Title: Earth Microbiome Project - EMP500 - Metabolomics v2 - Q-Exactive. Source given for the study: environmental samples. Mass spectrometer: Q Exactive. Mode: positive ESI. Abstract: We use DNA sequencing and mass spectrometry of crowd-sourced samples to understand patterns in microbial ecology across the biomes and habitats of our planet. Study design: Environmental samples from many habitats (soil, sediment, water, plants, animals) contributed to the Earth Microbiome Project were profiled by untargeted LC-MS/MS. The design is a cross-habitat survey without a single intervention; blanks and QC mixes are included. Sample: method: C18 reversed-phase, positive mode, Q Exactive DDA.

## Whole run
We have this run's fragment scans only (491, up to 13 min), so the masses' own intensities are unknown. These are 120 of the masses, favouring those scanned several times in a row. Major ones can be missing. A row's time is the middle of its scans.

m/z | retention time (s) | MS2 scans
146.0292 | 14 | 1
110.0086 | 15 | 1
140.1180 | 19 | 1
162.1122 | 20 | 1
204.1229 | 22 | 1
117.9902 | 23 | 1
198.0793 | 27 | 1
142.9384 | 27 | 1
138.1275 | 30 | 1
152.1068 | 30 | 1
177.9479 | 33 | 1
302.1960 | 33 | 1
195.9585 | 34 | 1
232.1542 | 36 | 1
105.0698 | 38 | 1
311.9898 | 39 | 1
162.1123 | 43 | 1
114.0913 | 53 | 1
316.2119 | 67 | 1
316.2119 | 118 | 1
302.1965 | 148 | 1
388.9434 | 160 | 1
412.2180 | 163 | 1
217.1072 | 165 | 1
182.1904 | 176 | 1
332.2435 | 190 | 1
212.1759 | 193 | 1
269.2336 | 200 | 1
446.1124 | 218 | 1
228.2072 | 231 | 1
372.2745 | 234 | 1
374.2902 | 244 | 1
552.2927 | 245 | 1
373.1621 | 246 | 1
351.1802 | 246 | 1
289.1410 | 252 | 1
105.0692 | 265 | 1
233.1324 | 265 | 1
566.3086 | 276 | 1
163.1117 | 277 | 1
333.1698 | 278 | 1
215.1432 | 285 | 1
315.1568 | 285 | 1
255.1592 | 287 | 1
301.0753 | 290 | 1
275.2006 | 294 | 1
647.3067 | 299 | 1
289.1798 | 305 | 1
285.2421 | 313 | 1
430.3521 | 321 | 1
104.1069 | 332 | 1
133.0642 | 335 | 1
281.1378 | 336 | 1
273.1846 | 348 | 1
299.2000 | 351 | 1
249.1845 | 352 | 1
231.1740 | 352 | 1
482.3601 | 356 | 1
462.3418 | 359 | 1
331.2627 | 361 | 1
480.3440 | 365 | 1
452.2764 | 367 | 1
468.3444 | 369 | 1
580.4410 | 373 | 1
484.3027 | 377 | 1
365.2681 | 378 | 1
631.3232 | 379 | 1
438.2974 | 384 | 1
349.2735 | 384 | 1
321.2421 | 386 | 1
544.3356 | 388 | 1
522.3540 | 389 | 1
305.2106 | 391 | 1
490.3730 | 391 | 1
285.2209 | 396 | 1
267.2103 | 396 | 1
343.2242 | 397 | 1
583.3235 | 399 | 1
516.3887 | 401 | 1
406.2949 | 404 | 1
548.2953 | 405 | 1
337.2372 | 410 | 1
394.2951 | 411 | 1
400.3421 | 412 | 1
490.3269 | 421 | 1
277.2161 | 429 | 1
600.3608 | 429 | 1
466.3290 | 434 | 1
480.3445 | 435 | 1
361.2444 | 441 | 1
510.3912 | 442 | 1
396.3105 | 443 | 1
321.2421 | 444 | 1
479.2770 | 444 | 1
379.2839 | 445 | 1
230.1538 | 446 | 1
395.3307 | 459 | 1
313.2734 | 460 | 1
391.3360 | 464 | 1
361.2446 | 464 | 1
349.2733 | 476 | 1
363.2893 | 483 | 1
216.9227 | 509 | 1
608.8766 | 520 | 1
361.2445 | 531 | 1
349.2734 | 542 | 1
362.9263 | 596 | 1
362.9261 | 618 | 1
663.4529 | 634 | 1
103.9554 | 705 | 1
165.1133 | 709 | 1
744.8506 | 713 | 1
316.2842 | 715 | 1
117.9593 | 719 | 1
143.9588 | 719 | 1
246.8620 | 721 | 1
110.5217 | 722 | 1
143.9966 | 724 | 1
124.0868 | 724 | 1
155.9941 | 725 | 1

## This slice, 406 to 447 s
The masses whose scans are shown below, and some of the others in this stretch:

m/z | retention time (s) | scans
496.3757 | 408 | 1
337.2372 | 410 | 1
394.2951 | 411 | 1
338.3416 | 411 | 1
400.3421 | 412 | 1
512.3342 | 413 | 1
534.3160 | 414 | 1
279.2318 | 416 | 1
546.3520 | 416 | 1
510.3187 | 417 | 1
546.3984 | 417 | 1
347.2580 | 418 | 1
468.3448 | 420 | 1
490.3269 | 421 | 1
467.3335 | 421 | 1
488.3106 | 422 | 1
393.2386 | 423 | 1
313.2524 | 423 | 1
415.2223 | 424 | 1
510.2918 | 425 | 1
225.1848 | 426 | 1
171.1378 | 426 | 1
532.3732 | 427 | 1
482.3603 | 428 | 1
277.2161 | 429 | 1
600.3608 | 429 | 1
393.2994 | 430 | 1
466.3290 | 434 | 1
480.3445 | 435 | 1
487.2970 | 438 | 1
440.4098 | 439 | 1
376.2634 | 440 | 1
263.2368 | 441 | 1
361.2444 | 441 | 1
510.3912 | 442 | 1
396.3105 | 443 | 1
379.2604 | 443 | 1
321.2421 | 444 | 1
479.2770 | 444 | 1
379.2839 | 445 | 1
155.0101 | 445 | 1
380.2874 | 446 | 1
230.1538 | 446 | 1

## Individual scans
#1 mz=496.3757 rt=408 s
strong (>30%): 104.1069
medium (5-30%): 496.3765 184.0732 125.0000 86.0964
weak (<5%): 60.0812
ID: Likely the lipid LPC O-17:0 (C25H54NO6P, [M+H]+).
Peaks: 86.0964: C5H12N+; 104.1069: C5H14NO+; 125.0000: C2H6O4P+; 184.0732: C5H15NO4P+; 496.3765: precursor

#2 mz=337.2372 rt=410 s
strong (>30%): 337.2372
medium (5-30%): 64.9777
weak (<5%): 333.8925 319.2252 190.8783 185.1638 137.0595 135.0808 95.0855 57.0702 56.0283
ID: Composition C20H33O4+; not identified further.

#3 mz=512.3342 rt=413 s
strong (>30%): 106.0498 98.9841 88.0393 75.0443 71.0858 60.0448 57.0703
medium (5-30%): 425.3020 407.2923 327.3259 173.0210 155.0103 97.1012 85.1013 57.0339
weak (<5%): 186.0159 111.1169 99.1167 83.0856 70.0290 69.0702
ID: Likely the lipid LPS O-18:0 (C24H50NO8P, [M+H]+).
Peaks: 57.0339: C3H5O+; 57.0703: C4H9+; 60.0448: C2H6NO+; 71.0858: C5H11+; 75.0443: C3H7O2+; 83.0856: C6H11+; 85.1013: C6H13+; 88.0393: C3H6NO2+; 97.1012: C7H13+; 98.9841: H4O4P+; 106.0498: C3H8NO3+; 155.0103: C3H8O5P+; 173.0210: C3H10O6P+; 327.3259: C21H43O2+; 407.2923: C21H44O5P+; 425.3020: C21H46O6P+

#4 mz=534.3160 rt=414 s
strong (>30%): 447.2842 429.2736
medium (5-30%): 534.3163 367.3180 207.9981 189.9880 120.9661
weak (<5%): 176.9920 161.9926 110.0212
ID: Appears at about the same time as scan 3, and together they fit one molecule, C24H50NO8P, as [M+H]+ there and [M+Na]+ here. Likely the lipid LPS O-18:0 (C24H50NO8P, [M+Na]+).
Peaks: 110.0212: C3H5NNaO2+; 189.9880: C3H6NNaO5P+; 207.9981: C3H8NNaO6P+; 367.3180: C21H44NaO3+; 429.2736: C21H43NaO5P+; 447.2842: C21H45NaO6P+; 534.3163: precursor

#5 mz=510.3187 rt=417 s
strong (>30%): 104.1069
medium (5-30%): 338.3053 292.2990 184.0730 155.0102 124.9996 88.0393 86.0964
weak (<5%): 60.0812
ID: Composition C24H49NO8P+; not identified further. Likely class: Glycerophospholipids.
Peaks: 60.0812: C3H10N+; 86.0964: C5H12N+; 88.0393: C3H6NO2+; 104.1069: C5H14NO+; 124.9996: C2H6O4P+; 155.0102: C3H8O5P+; 184.0730: C5H15NO4P+; 292.2990: C20H38N+; 338.3053: C21H40NO2+

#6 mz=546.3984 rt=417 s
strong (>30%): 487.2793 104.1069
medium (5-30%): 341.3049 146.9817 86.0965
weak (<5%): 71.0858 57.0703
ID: Ion formula probably C29H56NO8+. A better scan would help confirm this.
Peaks: 341.3049: C21H41O3+

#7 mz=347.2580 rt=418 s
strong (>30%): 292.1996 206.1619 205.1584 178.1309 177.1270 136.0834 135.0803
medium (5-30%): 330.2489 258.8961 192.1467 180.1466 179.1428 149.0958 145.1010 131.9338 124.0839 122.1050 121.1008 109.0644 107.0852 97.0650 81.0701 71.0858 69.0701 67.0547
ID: Ion formula probably C22H35O3+. Much of the strong signal is not assigned to this ion.

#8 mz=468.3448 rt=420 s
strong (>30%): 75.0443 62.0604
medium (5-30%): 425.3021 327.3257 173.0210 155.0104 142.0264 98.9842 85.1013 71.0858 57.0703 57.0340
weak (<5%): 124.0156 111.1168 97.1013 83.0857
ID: Likely the lipid LPE O-18:0 (C23H50NO6P, [M+H]+).
Peaks: 57.0340: C3H5O+; 57.0703: C4H9+; 62.0604: C2H8NO+; 71.0858: C5H11+; 75.0443: C3H7O2+; 85.1013: C6H13+; 98.9842: H4O4P+; 124.0156: C2H7NO3P+; 142.0264: C2H9NO4P+; 155.0104: C3H8O5P+; 173.0210: C3H10O6P+; 327.3257: C21H43O2+; 425.3021: C21H46O6P+

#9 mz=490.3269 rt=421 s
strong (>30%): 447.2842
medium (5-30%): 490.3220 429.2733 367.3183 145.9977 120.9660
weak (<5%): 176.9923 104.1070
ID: Comes out with scan 8, and together they fit one molecule, C23H50NO6P, as [M+H]+ there and [M+Na]+ here. Likely the lipid LPE O-18:0 (C23H50NO6P, [M+Na]+).
Peaks: 104.1070: C5H14NO+; 145.9977: C2H6NNaO3P+; 367.3183: C21H44NaO3+; 429.2733: C21H43NaO5P+; 447.2842: C21H45NaO6P+; 490.3220: precursor

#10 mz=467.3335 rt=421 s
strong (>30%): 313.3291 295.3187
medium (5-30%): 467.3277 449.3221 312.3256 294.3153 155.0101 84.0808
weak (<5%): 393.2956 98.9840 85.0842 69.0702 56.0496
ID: Losses from the precursor: H2O to 449.3221. Low-mass fragments fit 84.0808 C5H10N+.

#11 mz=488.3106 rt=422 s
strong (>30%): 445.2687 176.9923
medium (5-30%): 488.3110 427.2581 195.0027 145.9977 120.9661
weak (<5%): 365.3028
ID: Likely the lipid LPE O-18:1 (C23H48NO6P, [M+Na]+).
Peaks: 145.9977: C2H6NNaO3P+; 176.9923: C3H7NaO5P+; 195.0027: C3H9NaO6P+; 427.2581: C21H41NaO5P+; 445.2687: C21H43NaO6P+; 488.3110: precursor

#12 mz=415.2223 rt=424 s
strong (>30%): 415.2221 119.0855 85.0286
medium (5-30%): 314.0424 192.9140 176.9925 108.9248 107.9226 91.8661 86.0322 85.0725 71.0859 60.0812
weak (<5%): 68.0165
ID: Composition C19H37NaO6P+; not identified further. Likely class: Glycerophospholipids. This ion alone may not settle the call.
Peaks: 71.0859: C5H11+; 85.0286: C4H5O2+; 119.0855: C9H11+; 176.9925: C3H7NaO5P+; 415.2221: precursor

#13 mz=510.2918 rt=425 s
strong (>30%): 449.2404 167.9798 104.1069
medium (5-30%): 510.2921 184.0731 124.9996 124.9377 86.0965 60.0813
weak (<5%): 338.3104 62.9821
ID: Appears at about the same time as scan 11, and together they fit one molecule, C23H48NO6P, as [M+Na]+ there and [M+2Na-H]+ here. From this scan alone: Low-mass fragments fit 104.1069 C5H14NO+, 86.0965 C5H12N+, 60.0813 C3H10N+.

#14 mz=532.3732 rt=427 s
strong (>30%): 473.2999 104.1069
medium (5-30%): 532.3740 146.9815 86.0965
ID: Likely the lipid LPC O-18:0 (C26H56NO6P, [M+Na]+).
Peaks: 86.0965: C5H12N+; 104.1069: C5H14NO+; 146.9815: C2H5NaO4P+; 473.2999: C23H47NaO6P+; 532.3740: precursor

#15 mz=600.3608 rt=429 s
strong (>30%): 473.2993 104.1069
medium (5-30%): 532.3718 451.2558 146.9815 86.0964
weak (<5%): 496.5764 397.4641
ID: Low-mass fragments fit 104.1069 C5H14NO+, 86.0964 C5H12N+.

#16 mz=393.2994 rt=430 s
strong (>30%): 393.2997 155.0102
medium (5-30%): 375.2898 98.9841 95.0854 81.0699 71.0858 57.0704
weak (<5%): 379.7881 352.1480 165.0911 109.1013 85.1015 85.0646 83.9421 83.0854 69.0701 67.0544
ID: Likely formula C24H40O4 ([M+H]+, ion C24H41O4+). A better scan would help confirm this.
Peaks: 57.0704: C4H9+; 67.0544: C5H7+; 69.0701: C5H9+; 71.0858: C5H11+; 81.0699: C6H9+; 83.0854: C6H11+; 85.0646: C5H9O+; 85.1015: C6H13+; 95.0854: C7H11+; 109.1013: C8H13+; 165.0911: C10H13O2+; 375.2898: C24H39O3+; 393.2997: precursor

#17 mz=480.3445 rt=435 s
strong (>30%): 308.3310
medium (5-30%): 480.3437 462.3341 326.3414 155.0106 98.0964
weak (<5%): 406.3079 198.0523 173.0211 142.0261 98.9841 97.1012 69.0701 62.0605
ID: Likely the lipid LPE O-19:1 (C24H50NO6P, [M+H]+).
Peaks: 62.0605: C2H8NO+; 98.0964: C6H12N+; 155.0106: C3H8O5P+; 308.3310: C21H42N+; 326.3414: C21H44NO+; 462.3341: C24H49NO5P+; 480.3437: precursor

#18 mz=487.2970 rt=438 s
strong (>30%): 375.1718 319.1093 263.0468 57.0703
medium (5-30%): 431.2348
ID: [M+H]+ of C29H43O4P; best candidate, uncertain: CC(C)(C)c1cc2c(c(C(C)(C)C)c1)OP(=O)(O)Oc1c(cc(C(C)(C)C)cc1C(C)(C)C)C2. Likely class: Organic phosphoric acids and derivatives.
Candidates for C29H43O4P [M+H]+, with the chance of each: CC(C)(C)c1cc2c(c(C(C)(C)C)c1)OP(=O)(O)Oc1c(cc(C(C)(C)C)cc1C(C)(C)C)C2, p=54%; CC(C)(C)c1ccc2c(C(C)(C)C)c1Cc1c(C(C)(C)C)ccc(c1C(C)(C)C)OP(=O)(O)O2, p=4%; COP1(=O)Oc2c(cc(C(C)(C)C)cc2C(C)(C)C)-c2cc(C(C)(C)C)cc(C(C)(C)C)c2O1, p=4%; CC(C)(C)c1cc2c(c(C(C)(C)C)c1)Cc1c(cc(C(C)(C)C)cc1C(C)(C)C)OP(=O)(O)O2, p=4%; other, p=34%
Peaks: 57.0703: C4H9+; 263.0468: C13H12O4P+; 319.1093: C17H20O4P+; 375.1718: C21H28O4P+; 431.2348: C25H36O4P+

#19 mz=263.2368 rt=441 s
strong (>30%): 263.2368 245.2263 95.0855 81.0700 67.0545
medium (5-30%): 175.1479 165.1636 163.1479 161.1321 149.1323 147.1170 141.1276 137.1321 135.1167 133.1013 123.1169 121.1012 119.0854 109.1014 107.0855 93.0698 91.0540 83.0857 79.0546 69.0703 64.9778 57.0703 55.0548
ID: Composition C18H31O+; not identified further. Likely class: Fatty Acyls.
Peaks: 55.0548: C4H7+; 57.0703: C4H9+; 67.0545: C5H7+; 69.0703: C5H9+; 79.0546: C6H7+; 81.0700: C6H9+; 83.0857: C6H11+; 91.0540: C7H7+; 93.0698: C7H9+; 95.0855: C7H11+; 107.0855: C8H11+; 109.1014: C8H13+; 119.0854: C9H11+; 121.1012: C9H13+; 123.1169: C9H15+; 133.1013: C10H13+; 135.1167: C10H15+; 137.1321: C10H17+; 141.1276: C9H17O+; 147.1170: C11H15+; 149.1323: C11H17+; 161.1321: C12H17+; 163.1479: C12H19+; 165.1636: C12H21+; 175.1479: C13H19+; 245.2263: C18H29+; 263.2368: precursor

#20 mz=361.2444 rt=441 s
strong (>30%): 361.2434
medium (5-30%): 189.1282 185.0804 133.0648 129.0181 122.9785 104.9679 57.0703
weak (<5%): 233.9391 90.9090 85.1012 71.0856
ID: Low-mass fragments fit 129.0181 C5H5O4+, 85.1012 C6H13+, 71.0856 C5H11+, 57.0703 C4H9+.

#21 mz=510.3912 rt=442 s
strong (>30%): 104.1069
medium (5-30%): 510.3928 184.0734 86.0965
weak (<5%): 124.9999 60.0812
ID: Likely formula C26H56NO6P ([M+H]+, ion C26H57NO6P+). Likely class: Glycerophospholipids.
Peaks: 86.0965: C5H12N+; 104.1069: C5H14NO+; 184.0734: C5H15NO4P+; 510.3928: precursor

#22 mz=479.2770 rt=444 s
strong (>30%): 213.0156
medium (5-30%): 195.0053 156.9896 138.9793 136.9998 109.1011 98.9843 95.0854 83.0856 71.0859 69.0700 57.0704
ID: Ion formula probably C28H40NaO5+. This ion alone may not settle the call.
Peaks: 57.0704: C4H9+; 69.0700: C5H9+; 71.0859: C5H11+; 83.0856: C6H11+; 95.0854: C7H11+; 109.1011: C8H13+; 213.0156: C10H6NaO4+

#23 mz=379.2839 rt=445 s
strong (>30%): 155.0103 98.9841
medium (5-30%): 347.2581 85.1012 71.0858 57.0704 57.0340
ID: Composition C23H39O4+; not identified further. A better scan would help confirm this. Much of the strong signal is not assigned to this ion.

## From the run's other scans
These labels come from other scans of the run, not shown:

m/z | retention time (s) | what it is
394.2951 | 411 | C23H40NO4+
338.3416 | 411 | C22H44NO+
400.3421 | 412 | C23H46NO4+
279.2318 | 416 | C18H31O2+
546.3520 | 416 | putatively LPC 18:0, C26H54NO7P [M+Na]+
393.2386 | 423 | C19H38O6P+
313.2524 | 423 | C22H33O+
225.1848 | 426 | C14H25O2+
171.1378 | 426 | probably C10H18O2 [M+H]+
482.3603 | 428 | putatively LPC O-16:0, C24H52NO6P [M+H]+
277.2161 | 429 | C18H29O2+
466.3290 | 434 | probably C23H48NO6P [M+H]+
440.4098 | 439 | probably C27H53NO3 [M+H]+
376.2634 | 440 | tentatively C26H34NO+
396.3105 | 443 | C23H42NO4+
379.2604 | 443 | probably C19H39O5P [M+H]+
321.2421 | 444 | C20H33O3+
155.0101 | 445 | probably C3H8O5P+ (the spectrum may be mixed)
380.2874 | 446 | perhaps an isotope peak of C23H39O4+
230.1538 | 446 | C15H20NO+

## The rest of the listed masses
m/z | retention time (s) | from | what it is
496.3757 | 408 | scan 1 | likely LPC O-17:0, C25H54NO6P [M+H]+
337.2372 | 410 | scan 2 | probably C20H33O4+
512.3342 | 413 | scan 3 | likely LPS O-18:0, C24H50NO8P [M+H]+
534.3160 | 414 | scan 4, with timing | probably [M+Na]+ of the molecule that gives 512.3342 (likely LPS O-18:0)
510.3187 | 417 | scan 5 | C24H49NO8P+
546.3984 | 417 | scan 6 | tentatively C29H56NO8+
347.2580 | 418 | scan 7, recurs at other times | tentatively C22H35O3+ (the spectrum may be mixed) (perhaps background, or a peak's tail)
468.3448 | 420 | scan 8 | likely LPE O-18:0, C23H50NO6P [M+H]+
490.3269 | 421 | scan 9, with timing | probably [M+Na]+ of the molecule that gives 468.3448 (likely LPE O-18:0)
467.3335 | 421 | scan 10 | unassigned
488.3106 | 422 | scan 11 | likely LPE O-18:1, C23H48NO6P [M+Na]+
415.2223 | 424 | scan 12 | probably C19H37NaO6P+
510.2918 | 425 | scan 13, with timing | probably [M+2Na-H]+ of the molecule that gives 488.3106 (likely LPE O-18:1)
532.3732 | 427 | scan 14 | likely LPC O-18:0, C26H56NO6P [M+Na]+
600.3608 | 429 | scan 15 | unassigned
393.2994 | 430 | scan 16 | probably C24H40O4 [M+H]+
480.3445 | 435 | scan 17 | likely LPE O-19:1, C24H50NO6P [M+H]+
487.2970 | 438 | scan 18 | tentatively CC(C)(C)c1cc2c(c(C(C)(C)C)c1)OP(=O)(O)Oc1c(cc(C(C)(C)C)cc1C(C)(C)C)C2, C29H43O4P [M+H]+, usually a lab contaminant
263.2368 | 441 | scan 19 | C18H31O+
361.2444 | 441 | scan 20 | unassigned
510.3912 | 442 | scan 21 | probably C26H56NO6P [M+H]+
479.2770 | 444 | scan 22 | tentatively C28H40NaO5+
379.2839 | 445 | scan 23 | probably C23H39O4+ (the spectrum may be mixed)

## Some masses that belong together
- At 413 s, 2 masses probably come from one molecule, likely LPS O-18:0 (C24H50NO8P): 512.3342 [M+H]+ and 534.3160 [M+Na]+.
- At 420 s, 2 masses probably come from one molecule, likely LPE O-18:0 (C23H50NO6P): 468.3448 [M+H]+ and 490.3269 [M+Na]+.
- At 422 s, 2 masses probably come from one molecule, likely LPE O-18:1 (C23H48NO6P): 488.3106 [M+Na]+ and 510.2918 [M+2Na-H]+.